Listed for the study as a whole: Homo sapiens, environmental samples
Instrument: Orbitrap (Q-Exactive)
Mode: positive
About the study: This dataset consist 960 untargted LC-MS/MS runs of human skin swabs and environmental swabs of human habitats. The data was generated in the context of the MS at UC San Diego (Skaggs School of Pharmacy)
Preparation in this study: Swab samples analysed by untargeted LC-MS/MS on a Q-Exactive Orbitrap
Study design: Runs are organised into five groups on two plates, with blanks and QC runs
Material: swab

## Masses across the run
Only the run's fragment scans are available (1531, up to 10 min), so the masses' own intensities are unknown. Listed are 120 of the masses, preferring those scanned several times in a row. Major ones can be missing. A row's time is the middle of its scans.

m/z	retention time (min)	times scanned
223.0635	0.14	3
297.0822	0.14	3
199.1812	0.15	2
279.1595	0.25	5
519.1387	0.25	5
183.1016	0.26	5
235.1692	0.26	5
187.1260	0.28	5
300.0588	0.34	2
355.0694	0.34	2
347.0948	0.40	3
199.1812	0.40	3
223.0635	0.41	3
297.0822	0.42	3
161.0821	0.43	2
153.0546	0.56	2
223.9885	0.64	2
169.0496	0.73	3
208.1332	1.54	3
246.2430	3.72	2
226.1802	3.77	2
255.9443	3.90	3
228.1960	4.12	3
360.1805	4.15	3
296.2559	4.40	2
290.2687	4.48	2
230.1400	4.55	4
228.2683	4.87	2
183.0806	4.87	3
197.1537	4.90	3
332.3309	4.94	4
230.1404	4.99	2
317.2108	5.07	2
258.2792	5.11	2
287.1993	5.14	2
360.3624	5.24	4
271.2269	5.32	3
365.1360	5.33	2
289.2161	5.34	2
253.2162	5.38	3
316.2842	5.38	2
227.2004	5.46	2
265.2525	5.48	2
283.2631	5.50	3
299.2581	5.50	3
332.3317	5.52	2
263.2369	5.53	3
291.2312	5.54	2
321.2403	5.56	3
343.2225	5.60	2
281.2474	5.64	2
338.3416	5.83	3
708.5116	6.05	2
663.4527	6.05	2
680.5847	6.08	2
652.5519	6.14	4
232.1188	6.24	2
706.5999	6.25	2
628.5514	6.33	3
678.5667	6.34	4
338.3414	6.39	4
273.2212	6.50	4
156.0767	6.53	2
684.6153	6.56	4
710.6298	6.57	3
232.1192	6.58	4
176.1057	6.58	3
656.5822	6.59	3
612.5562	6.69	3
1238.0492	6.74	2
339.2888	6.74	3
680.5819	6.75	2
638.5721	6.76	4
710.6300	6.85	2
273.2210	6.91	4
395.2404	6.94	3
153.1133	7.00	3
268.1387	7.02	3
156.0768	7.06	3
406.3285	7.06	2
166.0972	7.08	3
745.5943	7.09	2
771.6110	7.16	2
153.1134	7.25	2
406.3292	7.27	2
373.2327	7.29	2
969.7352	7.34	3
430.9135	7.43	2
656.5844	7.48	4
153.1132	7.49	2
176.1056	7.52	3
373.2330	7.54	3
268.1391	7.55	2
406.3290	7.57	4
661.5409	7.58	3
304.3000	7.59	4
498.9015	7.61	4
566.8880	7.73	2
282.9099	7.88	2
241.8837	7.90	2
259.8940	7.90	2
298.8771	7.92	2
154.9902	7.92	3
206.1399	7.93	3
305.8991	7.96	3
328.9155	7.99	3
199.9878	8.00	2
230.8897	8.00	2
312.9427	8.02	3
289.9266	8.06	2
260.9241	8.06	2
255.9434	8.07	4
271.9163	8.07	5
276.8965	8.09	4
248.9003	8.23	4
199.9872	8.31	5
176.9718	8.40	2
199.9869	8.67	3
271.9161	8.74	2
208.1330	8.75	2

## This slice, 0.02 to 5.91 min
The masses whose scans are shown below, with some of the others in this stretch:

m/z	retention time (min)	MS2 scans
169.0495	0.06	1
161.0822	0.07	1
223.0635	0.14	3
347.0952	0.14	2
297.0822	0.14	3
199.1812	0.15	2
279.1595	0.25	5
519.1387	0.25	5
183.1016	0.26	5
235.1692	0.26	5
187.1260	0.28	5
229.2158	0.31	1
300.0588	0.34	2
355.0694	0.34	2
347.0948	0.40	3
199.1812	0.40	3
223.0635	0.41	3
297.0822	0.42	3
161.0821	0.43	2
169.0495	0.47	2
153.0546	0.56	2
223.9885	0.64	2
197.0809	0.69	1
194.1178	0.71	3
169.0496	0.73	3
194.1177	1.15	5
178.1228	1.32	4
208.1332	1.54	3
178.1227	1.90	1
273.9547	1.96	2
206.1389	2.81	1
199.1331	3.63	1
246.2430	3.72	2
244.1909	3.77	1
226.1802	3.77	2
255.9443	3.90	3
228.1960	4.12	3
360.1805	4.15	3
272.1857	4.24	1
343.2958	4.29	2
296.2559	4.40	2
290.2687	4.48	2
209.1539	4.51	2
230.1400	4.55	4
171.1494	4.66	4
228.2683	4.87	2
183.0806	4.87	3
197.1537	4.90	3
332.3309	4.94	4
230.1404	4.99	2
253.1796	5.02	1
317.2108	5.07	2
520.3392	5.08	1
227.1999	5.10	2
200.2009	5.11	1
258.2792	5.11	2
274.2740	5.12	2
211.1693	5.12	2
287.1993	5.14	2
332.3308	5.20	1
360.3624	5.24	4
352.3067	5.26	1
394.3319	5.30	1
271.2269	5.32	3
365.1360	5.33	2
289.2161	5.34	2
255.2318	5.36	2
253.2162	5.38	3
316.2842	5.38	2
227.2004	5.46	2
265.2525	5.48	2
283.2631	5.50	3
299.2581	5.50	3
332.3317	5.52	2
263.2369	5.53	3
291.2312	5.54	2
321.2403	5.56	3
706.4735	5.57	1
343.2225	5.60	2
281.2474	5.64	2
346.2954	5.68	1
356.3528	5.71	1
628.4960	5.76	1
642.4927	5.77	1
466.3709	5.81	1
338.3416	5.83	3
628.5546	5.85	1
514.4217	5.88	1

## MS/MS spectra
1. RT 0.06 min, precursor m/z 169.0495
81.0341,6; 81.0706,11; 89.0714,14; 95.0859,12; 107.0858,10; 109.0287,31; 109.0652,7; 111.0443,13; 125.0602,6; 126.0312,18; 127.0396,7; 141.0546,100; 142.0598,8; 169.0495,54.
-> The ion is C8H9O4+. Estimated probability 1.00.
Peak assignments:
  81.0341 C5H5O+ (C3H4O3 lost)
  81.0706 C6H9+ (C2O4 lost)
  109.0287 C6H5O2+ (C2H4O2 lost)
  111.0443 C6H7O2+ (C2H2O2 lost)
  125.0602 C7H9O2+ (CO2 lost)
  126.0312 C6H6O3+•
  127.0396 C6H7O3+ (C2H2O lost)
  141.0546 C7H9O3+ (CO lost)
  169.0495 C8H9O4+ (precursor)

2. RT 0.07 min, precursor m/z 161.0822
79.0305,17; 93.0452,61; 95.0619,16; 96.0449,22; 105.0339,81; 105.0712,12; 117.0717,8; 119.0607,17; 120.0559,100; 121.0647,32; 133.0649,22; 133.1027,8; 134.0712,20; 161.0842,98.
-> The ion is C8H9N4+. Estimated probability 0.97.
Peak assignments:
  93.0452 C5H5N2+ (C3H4N2 lost)
  119.0607 C7H7N2+ (CH2N2 lost)
  120.0559 C6H6N3+ (C2H3N lost)
  121.0647 C6H7N3+•
  133.0649 C7H7N3+•
  134.0712 C7H8N3+ (HCN lost)
  161.0842 C8H9N4+ (precursor)

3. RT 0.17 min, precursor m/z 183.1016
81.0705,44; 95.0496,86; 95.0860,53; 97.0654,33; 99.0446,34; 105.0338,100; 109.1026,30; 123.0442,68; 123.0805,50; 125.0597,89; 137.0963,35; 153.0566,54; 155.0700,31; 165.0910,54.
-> Likely formula C10H14O3 ([M+H]+, ion C10H15O3+). Estimated probability 0.85.
Peak assignments:
  81.0705 C6H9+ (C4H6O3 lost)
  95.0496 C6H7O+ (C4H8O2 lost)
  95.0860 C7H11+ (C3H4O3 lost)
  97.0654 C6H9O+ (C4H6O2 lost)
  99.0446 C5H7O2+ (C5H8O lost)
  105.0338 C7H5O+
  109.1026 C8H13+ (C2H2O3 lost)
  123.0442 C7H7O2+ (C3H8O lost)
  123.0805 C8H11O+ (C2H4O2 lost)
  125.0597 C7H9O2+ (C3H6O lost)
  137.0963 C9H13O+ (CH2O2 lost)
  155.0700 C8H11O3+ (C2H4 lost)
  165.0910 C10H13O2+ (H2O lost)

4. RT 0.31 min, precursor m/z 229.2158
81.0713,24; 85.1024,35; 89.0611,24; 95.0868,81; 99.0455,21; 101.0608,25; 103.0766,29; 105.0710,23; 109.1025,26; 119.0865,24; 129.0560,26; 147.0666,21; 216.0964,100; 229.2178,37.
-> Likely formula C14H28O2 ([M+H]+, ion C14H29O2+).

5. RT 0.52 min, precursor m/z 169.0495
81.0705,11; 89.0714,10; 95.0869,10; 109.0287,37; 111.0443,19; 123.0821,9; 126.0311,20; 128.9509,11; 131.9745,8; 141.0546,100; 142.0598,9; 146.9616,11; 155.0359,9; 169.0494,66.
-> The ion is C8H9O4+. Estimated probability 1.00.
Peak assignments:
  81.0705 C6H9+ (C2O4 lost)
  109.0287 C6H5O2+ (C2H4O2 lost)
  111.0443 C6H7O2+ (C2H2O2 lost)
  126.0311 C6H6O3+•
  141.0546 C7H9O3+ (CO lost)
  169.0494 C8H9O4+ (precursor)

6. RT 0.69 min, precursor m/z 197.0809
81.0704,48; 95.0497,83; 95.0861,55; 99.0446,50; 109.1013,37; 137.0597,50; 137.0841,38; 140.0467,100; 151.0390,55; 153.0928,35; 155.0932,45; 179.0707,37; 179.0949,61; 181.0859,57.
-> The ion is C10H13O4+. Estimated probability 1.00.
Peak assignments:
  81.0704 C6H9+ (C4H4O4 lost)
  95.0497 C6H7O+ (C4H6O3 lost)
  95.0861 C7H11+ (C3H2O4 lost)
  99.0446 C5H7O2+ (C5H6O2 lost)
  109.1013 C8H13+ (C2O4 lost)
  137.0597 C8H9O2+ (C2H4O2 lost)
  140.0467 C7H8O3+•
  151.0390 C8H7O3+ (C2H6O lost)
  179.0707 C10H11O3+ (H2O lost)

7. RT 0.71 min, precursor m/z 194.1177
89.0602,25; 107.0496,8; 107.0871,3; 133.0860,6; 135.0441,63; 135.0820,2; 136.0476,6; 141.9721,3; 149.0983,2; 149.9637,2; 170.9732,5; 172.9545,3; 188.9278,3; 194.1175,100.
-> The ion is C11H16NO2+. Estimated probability 0.99.
Peak assignments:
  107.0496 C7H7O+ (C4H9NO lost)
  135.0441 C8H7O2+ (C3H9N lost)
  194.1175 C11H16NO2+ (precursor)

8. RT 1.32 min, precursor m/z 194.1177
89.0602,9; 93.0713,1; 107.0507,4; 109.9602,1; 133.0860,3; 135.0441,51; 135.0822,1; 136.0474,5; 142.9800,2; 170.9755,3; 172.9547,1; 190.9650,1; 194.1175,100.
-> The ion is C11H16NO2+. Estimated probability 0.99.
Peak assignments:
  135.0441 C8H7O2+ (C3H9N lost)
  194.1175 C11H16NO2+ (precursor)

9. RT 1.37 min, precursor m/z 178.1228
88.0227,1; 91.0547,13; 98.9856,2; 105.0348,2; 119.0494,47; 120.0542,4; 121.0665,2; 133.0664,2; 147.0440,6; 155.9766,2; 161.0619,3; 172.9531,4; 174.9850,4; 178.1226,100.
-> The ion is C11H16NO+. Estimated probability 1.00.
Peak assignments:
  91.0547 C7H7+ (C4H9NO lost)
  105.0348 C7H5O+ (C4H11N lost)
  119.0494 C8H7O+ (C3H9N lost)
  178.1226 C11H16NO+ (precursor)

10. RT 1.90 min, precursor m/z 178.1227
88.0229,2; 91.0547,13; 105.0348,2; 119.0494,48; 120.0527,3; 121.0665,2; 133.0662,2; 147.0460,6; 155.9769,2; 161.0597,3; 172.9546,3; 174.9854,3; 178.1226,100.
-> The ion is C11H16NO+. Estimated probability 1.00.
Peak assignments:
  91.0547 C7H7+ (C4H9NO lost)
  119.0494 C8H7O+ (C3H9N lost)
  178.1226 C11H16NO+ (precursor)

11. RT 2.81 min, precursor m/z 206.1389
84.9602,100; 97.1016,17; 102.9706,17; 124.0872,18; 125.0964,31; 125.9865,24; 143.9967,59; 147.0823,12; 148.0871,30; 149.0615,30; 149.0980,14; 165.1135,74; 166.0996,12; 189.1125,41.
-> The ion is C9H20NO4+. Some main peaks are unassigned, so the spectrum may be mixed.

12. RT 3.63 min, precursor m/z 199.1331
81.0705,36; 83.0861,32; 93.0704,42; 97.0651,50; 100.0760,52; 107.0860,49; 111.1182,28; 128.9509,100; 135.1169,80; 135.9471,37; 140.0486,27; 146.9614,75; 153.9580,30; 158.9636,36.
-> The ion is C11H19O3+.

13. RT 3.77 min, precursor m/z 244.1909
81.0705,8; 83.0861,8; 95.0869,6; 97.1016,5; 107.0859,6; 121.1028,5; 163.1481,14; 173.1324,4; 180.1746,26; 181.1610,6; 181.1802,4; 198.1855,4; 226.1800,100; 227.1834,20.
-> Likely formula C13H25NO3 ([M+H]+, ion C13H26NO3+). Estimated probability 0.97. Likely class: Fatty Acyls.
Peak assignments:
  81.0705 C6H9+ (C7H17NO3 lost)
  83.0861 C6H11+ (C7H15NO3 lost)
  97.1016 C7H13+ (C6H13NO3 lost)
  107.0859 C8H11+
  163.1481 C12H19+
  180.1746 C12H22N+ (CH2O2 + H2O lost)
  198.1855 C12H24NO+ (CH2O2 lost)
  226.1800 C13H24NO2+ (H2O lost)
Chance of each structure for C13H25NO3 [M+H]+:
  13-amino-13-oxotridecanoic acid, NC(=O)CCCCCCCCCCCC(=O)O (in silico) 0.21
  other 0.79

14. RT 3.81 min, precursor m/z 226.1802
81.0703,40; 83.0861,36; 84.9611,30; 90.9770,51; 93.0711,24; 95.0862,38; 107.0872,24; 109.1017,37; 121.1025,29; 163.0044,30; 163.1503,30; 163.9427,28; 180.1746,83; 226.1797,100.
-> Appears at about the same time as scan 13, and together they fit one molecule, C13H25NO3, as [M+H]+ there and [M+H-H2O]+ here. The ion is then C13H24NO2+.
Peak assignments:
  81.0703 C6H9+ (C7H15NO2 lost)
  83.0861 C6H11+ (C7H13NO2 lost)
  93.0711 C7H9+ (C6H15NO2 lost)
  95.0862 C7H11+ (C6H13NO2 lost)
  109.1017 C8H13+ (C5H11NO2 lost)
  121.1025 C9H13+ (C4H11NO2 lost)
  180.1746 C12H22N+ (CH2O2 lost)
  226.1797 C13H24NO2+ (precursor)

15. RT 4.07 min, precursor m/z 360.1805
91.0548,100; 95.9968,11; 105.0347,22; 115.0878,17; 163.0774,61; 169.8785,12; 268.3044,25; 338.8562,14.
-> The ion is C20H26NO5+. This scan alone may not settle the call.

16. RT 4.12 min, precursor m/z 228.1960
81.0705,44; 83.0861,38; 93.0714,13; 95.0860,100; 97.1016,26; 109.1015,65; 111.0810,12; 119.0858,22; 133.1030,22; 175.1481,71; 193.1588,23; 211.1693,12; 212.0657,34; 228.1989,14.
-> The ion is C13H26NO2+. Estimated probability 1.00. Likely class: Fatty Acyls.
Peak assignments:
  81.0705 C6H9+ (C7H17NO2 lost)
  83.0861 C6H11+ (C7H15NO2 lost)
  95.0860 C7H11+ (C6H15NO2 lost)
  97.1016 C7H13+ (C6H13NO2 lost)
  109.1015 C8H13+ (C5H13NO2 lost)
  111.0810 C7H11O+ (C6H15NO lost)
  119.0858 C9H11+
  175.1481 C13H19+ (2 H2O + NH3 lost)
  193.1588 C13H21O+ (H2O + NH3 lost)
  211.1693 C13H23O2+ (NH3 lost)
  228.1989 C13H26NO2+ (precursor)

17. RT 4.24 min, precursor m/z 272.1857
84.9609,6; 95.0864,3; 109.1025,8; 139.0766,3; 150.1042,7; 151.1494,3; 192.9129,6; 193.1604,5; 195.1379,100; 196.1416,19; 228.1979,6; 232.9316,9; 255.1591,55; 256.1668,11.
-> The ion is C14H26NO4+. Estimated probability 0.99.
Peak assignments:
  109.1025 C8H13+ (C6H13NO4 lost)
  193.1604 C13H21O+ (CH5NO3 lost)
  195.1379 C12H19O2+ (C2H7NO2 lost)
  228.1979 C13H26NO2+ (CO2 lost)
  255.1591 C14H23O4+ (NH3 lost)

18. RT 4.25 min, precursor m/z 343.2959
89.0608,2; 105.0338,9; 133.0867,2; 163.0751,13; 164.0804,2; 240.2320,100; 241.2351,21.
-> The ion is C19H39N2O3+. Estimated probability 1.00. Likely class: Carboxylic acids and derivatives.
Peak assignments:
  105.0338 C7H5O+
  163.0751 C10H11O2+
  240.2320 C15H30NO+ (C4H9NO2 lost)

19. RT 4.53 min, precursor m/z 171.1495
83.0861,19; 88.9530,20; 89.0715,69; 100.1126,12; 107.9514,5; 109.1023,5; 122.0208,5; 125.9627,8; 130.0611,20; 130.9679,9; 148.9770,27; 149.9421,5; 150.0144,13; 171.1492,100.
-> Likely formula C9H18N2O ([M+H]+, ion C9H19N2O+). Estimated probability 0.92.
Peak assignments:
  83.0861 C6H11+ (C3H8N2O lost)
  89.0715 C3H9N2O+ (C6H10 lost)
  100.1126 C6H14N+ (C3H5NO lost)
  109.1023 C8H13+ (CH6N2O lost)
  171.1492 C9H19N2O+ (precursor)
Chance of each structure for C9H18N2O [M+H]+:
  1-Cyclohexyl-3-ethylurea, CCNC(=O)NC1CCCCC1 0.13
  other 0.87

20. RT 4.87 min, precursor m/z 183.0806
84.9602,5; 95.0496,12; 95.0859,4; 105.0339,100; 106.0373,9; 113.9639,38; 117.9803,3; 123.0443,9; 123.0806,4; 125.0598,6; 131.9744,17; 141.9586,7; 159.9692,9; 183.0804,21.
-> Best structure, with high confidence: Benzophenone, O=C(c1ccccc1)c1ccccc1 (C13H10O, [M+H]+). Estimated probability 0.96. Likely class: Benzene and substituted derivatives.
Peak assignments:
  95.0496 C6H7O+ (C7H4 lost)
  105.0339 C7H5O+ benzoyl
  183.0804 C13H11O+ (precursor)
Chance of each structure for C13H10O [M+H]+:
  Benzophenone, O=C(c1ccccc1)c1ccccc1 0.96
  other 0.04

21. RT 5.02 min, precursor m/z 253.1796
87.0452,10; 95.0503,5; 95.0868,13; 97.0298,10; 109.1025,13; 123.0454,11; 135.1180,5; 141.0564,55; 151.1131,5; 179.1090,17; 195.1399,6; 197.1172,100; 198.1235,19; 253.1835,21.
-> Likely formula C15H24O3 ([M+H]+, ion C15H25O3+). Estimated probability 0.92.
Peak assignments:
  87.0452 C4H7O2+ (C11H18O lost)
  95.0503 C6H7O+ (C9H18O2 lost)
  95.0868 C7H11+ (C8H14O3 lost)
  97.0298 C5H5O2+ (C10H20O lost)
  109.1025 C8H13+ (C7H12O3 lost)
  123.0454 C7H7O2+ (C8H18O lost)
  135.1180 C10H15+ (C5H10O3 lost)
  151.1131 C10H15O+ (C5H10O2 lost)
  197.1172 C11H17O3+ (C4H8 lost)
  253.1835 C15H25O3+ (precursor)

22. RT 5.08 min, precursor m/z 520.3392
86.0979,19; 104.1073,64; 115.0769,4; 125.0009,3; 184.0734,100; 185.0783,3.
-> lysophosphatidylcholine; LPC 18:2; C26H50NO7P; [M+H]+.
Peak assignments:
  104.1073 C5H14NO+
  184.0734 C5H15NO4P+

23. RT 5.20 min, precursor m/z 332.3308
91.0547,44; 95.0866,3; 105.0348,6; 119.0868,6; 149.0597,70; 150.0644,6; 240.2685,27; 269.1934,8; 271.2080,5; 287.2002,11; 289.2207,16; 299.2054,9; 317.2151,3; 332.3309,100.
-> The ion is C23H42N+.

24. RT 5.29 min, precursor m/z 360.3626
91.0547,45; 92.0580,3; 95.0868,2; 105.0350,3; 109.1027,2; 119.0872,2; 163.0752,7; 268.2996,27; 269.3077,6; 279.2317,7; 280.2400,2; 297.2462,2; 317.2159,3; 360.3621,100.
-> [M]+ of C25H46N; probably Cetalkonium, CCCCCCCCCCCCCCCC[N+](C)(C)Cc1ccccc1 or a near isomer. Estimated probability 0.88. Likely class: Benzene and substituted derivatives.
Peak assignments:
  91.0547 C7H7+
  95.0868 C7H11+
  268.2996 C18H38N+ (C7H8 lost)
  360.3621 C25H46N+ (precursor)

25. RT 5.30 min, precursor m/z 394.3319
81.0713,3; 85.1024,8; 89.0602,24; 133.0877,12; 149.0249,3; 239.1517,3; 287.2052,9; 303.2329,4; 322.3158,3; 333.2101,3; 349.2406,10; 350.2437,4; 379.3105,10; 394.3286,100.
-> Low-mass fragments fit 89.0602 C4H9O2+, 85.1024 C6H13+. No formula scored well. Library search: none.

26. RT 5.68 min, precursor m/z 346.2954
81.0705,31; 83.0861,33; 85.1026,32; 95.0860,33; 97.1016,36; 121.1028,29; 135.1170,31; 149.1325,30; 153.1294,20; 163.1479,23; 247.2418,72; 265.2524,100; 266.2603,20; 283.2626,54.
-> Likely formula C19H36O4 ([M+NH4]+, ion C19H40NO4+). Estimated probability 0.97. Likely class: Fatty Acyls.
Peak assignments:
  81.0705 C6H9+
  83.0861 C6H11+
  95.0860 C7H11+
  97.1016 C7H13+
  135.1170 C10H15+
  149.1325 C11H17+
  163.1479 C12H19+
  247.2418 C18H31+
  265.2524 C18H33O+

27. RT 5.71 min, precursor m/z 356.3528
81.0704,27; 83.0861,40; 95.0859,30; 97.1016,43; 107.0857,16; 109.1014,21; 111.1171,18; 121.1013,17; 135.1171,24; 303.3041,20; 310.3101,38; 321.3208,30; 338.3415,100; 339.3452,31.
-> Likely formula C22H45NO2 ([M+H]+, ion C22H46NO2+). Estimated probability 0.85.
Peak assignments:
  81.0704 C6H9+
  83.0861 C6H11+
  95.0859 C7H11+
  97.1016 C7H13+
  107.0857 C8H11+
  109.1014 C8H13+
  111.1171 C8H15+
  121.1013 C9H13+
  135.1171 C10H15+
  310.3101 C20H40NO+ (C2H6O lost)
  338.3415 C22H44NO+ (H2O lost)

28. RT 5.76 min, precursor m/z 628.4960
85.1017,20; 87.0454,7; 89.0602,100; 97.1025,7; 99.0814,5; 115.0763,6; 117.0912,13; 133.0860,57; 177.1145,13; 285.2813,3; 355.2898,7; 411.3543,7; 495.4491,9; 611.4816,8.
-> Likely formula C32H66O10 ([M+NH4]+, ion C32H70NO10+). Estimated probability 0.94. Likely class: Organooxygen compounds.
Peak assignments:
  85.1017 C6H13+
  87.0454 C4H7O2+
  89.0602 C4H9O2+
  97.1025 C7H13+
  99.0814 C6H11O+
  115.0763 C6H11O2+
  117.0912 C6H13O2+
  133.0860 C6H13O3+
Chance of each structure for C32H66O10 [M+NH4]+:
  CCCCCCCCCCCCCCOCCOCCOCCOCCOCCOCCOCCOCCOCCO 0.50
  other 0.50

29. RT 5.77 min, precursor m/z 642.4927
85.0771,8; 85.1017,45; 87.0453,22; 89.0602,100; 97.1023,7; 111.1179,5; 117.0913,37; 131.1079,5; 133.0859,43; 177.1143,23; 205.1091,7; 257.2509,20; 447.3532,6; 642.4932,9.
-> Low-mass fragments fit 131.1079 C7H15O2+, 111.1179 C8H15+, 97.1023 C7H13+, 89.0602 C4H9O2+, 87.0453 C4H7O2+, 85.1017 C6H13+, 85.0771 C4H9N2+. No formula scored well. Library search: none.

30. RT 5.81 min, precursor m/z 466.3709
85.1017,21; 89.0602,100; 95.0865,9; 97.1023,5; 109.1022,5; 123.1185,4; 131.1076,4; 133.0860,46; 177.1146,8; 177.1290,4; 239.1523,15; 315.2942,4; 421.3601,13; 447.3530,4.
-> Likely formula C24H48O7 ([M+NH4]+, ion C24H52NO7+). Estimated probability 0.92.
Peak assignments:
  85.1017 C6H13+
  95.0865 C7H11+
  97.1023 C7H13+
  109.1022 C8H13+
  239.1523 C13H21NO3+•

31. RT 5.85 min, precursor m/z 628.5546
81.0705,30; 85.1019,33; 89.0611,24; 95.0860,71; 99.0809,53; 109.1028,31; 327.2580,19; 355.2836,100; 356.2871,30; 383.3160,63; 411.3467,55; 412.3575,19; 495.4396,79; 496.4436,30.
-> Low-mass fragments fit 99.0809 C6H11O+, 95.0860 C7H11+, 85.1019 C6H13+, 81.0705 C6H9+. No formula scored well. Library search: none.

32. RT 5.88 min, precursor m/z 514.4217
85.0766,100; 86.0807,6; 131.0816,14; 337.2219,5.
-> Low-mass fragments fit 131.0816 C5H11N2O2+, 85.0766 C4H9N2+. Candidate ion formulas, none certain: C28H56N3O5+, score 0.17. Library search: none.

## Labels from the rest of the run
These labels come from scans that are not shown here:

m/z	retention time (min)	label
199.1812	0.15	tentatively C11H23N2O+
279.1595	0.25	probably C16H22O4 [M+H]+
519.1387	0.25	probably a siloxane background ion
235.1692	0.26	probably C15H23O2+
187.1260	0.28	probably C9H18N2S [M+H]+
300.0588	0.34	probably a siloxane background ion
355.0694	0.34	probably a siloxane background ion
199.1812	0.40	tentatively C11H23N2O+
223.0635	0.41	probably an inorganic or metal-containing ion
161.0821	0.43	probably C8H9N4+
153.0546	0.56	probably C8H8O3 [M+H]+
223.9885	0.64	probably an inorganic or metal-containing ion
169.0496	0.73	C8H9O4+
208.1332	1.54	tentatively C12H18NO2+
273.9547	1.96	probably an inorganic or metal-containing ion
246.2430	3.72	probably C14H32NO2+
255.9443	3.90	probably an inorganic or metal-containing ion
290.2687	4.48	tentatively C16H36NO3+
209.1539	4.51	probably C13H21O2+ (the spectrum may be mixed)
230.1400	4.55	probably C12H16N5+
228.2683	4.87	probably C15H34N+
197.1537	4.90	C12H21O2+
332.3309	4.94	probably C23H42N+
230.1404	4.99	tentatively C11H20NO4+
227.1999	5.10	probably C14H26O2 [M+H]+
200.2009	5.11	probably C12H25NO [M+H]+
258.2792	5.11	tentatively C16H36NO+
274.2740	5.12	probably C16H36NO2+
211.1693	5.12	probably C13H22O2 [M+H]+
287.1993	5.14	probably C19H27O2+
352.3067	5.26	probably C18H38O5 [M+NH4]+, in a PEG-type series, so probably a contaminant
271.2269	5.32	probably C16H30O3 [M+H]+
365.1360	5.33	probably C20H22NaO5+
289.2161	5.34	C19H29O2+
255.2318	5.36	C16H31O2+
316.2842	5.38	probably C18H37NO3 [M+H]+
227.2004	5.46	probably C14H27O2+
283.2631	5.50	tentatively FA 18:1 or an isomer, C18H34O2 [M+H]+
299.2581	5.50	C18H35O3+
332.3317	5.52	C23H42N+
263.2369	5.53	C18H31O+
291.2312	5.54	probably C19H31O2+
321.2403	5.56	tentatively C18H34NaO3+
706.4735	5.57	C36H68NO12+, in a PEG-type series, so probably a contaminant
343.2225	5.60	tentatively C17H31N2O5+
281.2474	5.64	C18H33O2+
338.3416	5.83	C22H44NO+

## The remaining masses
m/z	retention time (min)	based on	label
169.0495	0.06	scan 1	C8H9O4+
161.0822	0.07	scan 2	C8H9N4+
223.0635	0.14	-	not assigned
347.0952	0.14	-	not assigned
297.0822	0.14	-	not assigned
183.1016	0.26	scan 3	probably C10H14O3 [M+H]+
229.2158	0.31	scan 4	probably C14H28O2 [M+H]+
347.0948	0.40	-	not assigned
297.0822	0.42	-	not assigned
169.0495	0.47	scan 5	C8H9O4+
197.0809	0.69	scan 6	C10H13O4+
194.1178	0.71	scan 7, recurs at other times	C11H16NO2+ (perhaps background, or a peak's tail)
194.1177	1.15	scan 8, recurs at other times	C11H16NO2+ (perhaps background, or a peak's tail)
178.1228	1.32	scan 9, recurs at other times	C11H16NO+ (perhaps background, or a peak's tail)
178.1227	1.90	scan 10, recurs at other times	C11H16NO+ (perhaps background, or a peak's tail)
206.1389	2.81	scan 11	probably C9H20NO4+ (the spectrum may be mixed)
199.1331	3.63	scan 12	probably C11H19O3+
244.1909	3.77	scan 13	probably C13H25NO3 [M+H]+
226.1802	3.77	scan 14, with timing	probably [M+H-H2O]+ of the molecule that gives 244.1909 (C13H25NO3)
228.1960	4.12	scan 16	C13H26NO2+
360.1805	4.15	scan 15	probably C20H26NO5+
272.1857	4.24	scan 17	C14H26NO4+
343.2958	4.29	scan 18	C19H39N2O3+
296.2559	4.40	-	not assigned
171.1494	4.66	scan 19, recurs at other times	probably C9H18N2O [M+H]+ (perhaps background, or a peak's tail)
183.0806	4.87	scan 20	Benzophenone, C13H10O [M+H]+, usually a lab contaminant
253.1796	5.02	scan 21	probably C15H24O3 [M+H]+
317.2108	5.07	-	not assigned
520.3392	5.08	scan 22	LPC 18:2, C26H50NO7P [M+H]+
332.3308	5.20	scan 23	probably C23H42N+
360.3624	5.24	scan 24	likely Cetalkonium or an isomer, C25H46N [M]+, usually a lab contaminant
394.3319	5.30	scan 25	not assigned
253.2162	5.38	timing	probably [M+H-H2O]+ of the molecule that gives 271.2269 (C16H30O3)
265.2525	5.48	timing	probably [M+H-H2O]+ of the molecule that gives 283.2631 (tentatively FA 18:1 or an isomer)
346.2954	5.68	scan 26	probably C19H36O4 [M+NH4]+
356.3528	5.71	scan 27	probably C22H45NO2 [M+H]+
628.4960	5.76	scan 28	probably C32H66O10 [M+NH4]+
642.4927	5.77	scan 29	not assigned
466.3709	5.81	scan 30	probably C24H48O7 [M+NH4]+
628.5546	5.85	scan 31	not assigned
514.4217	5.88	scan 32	not assigned

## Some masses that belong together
- At 3.77 min, 2 masses probably come from one molecule, C13H25NO3: 244.1909 [M+H]+ and 226.1802 [M+H-H2O]+.
- At 5.32 min, 2 masses probably come from one molecule, C16H30O3: 271.2269 [M+H]+ and 253.2162 [M+H-H2O]+.
- At 5.50 min, 2 masses probably come from one molecule, tentatively FA 18:1 or an isomer (C18H34O2): 283.2631 [M+H]+ and 265.2525 [M+H-H2O]+.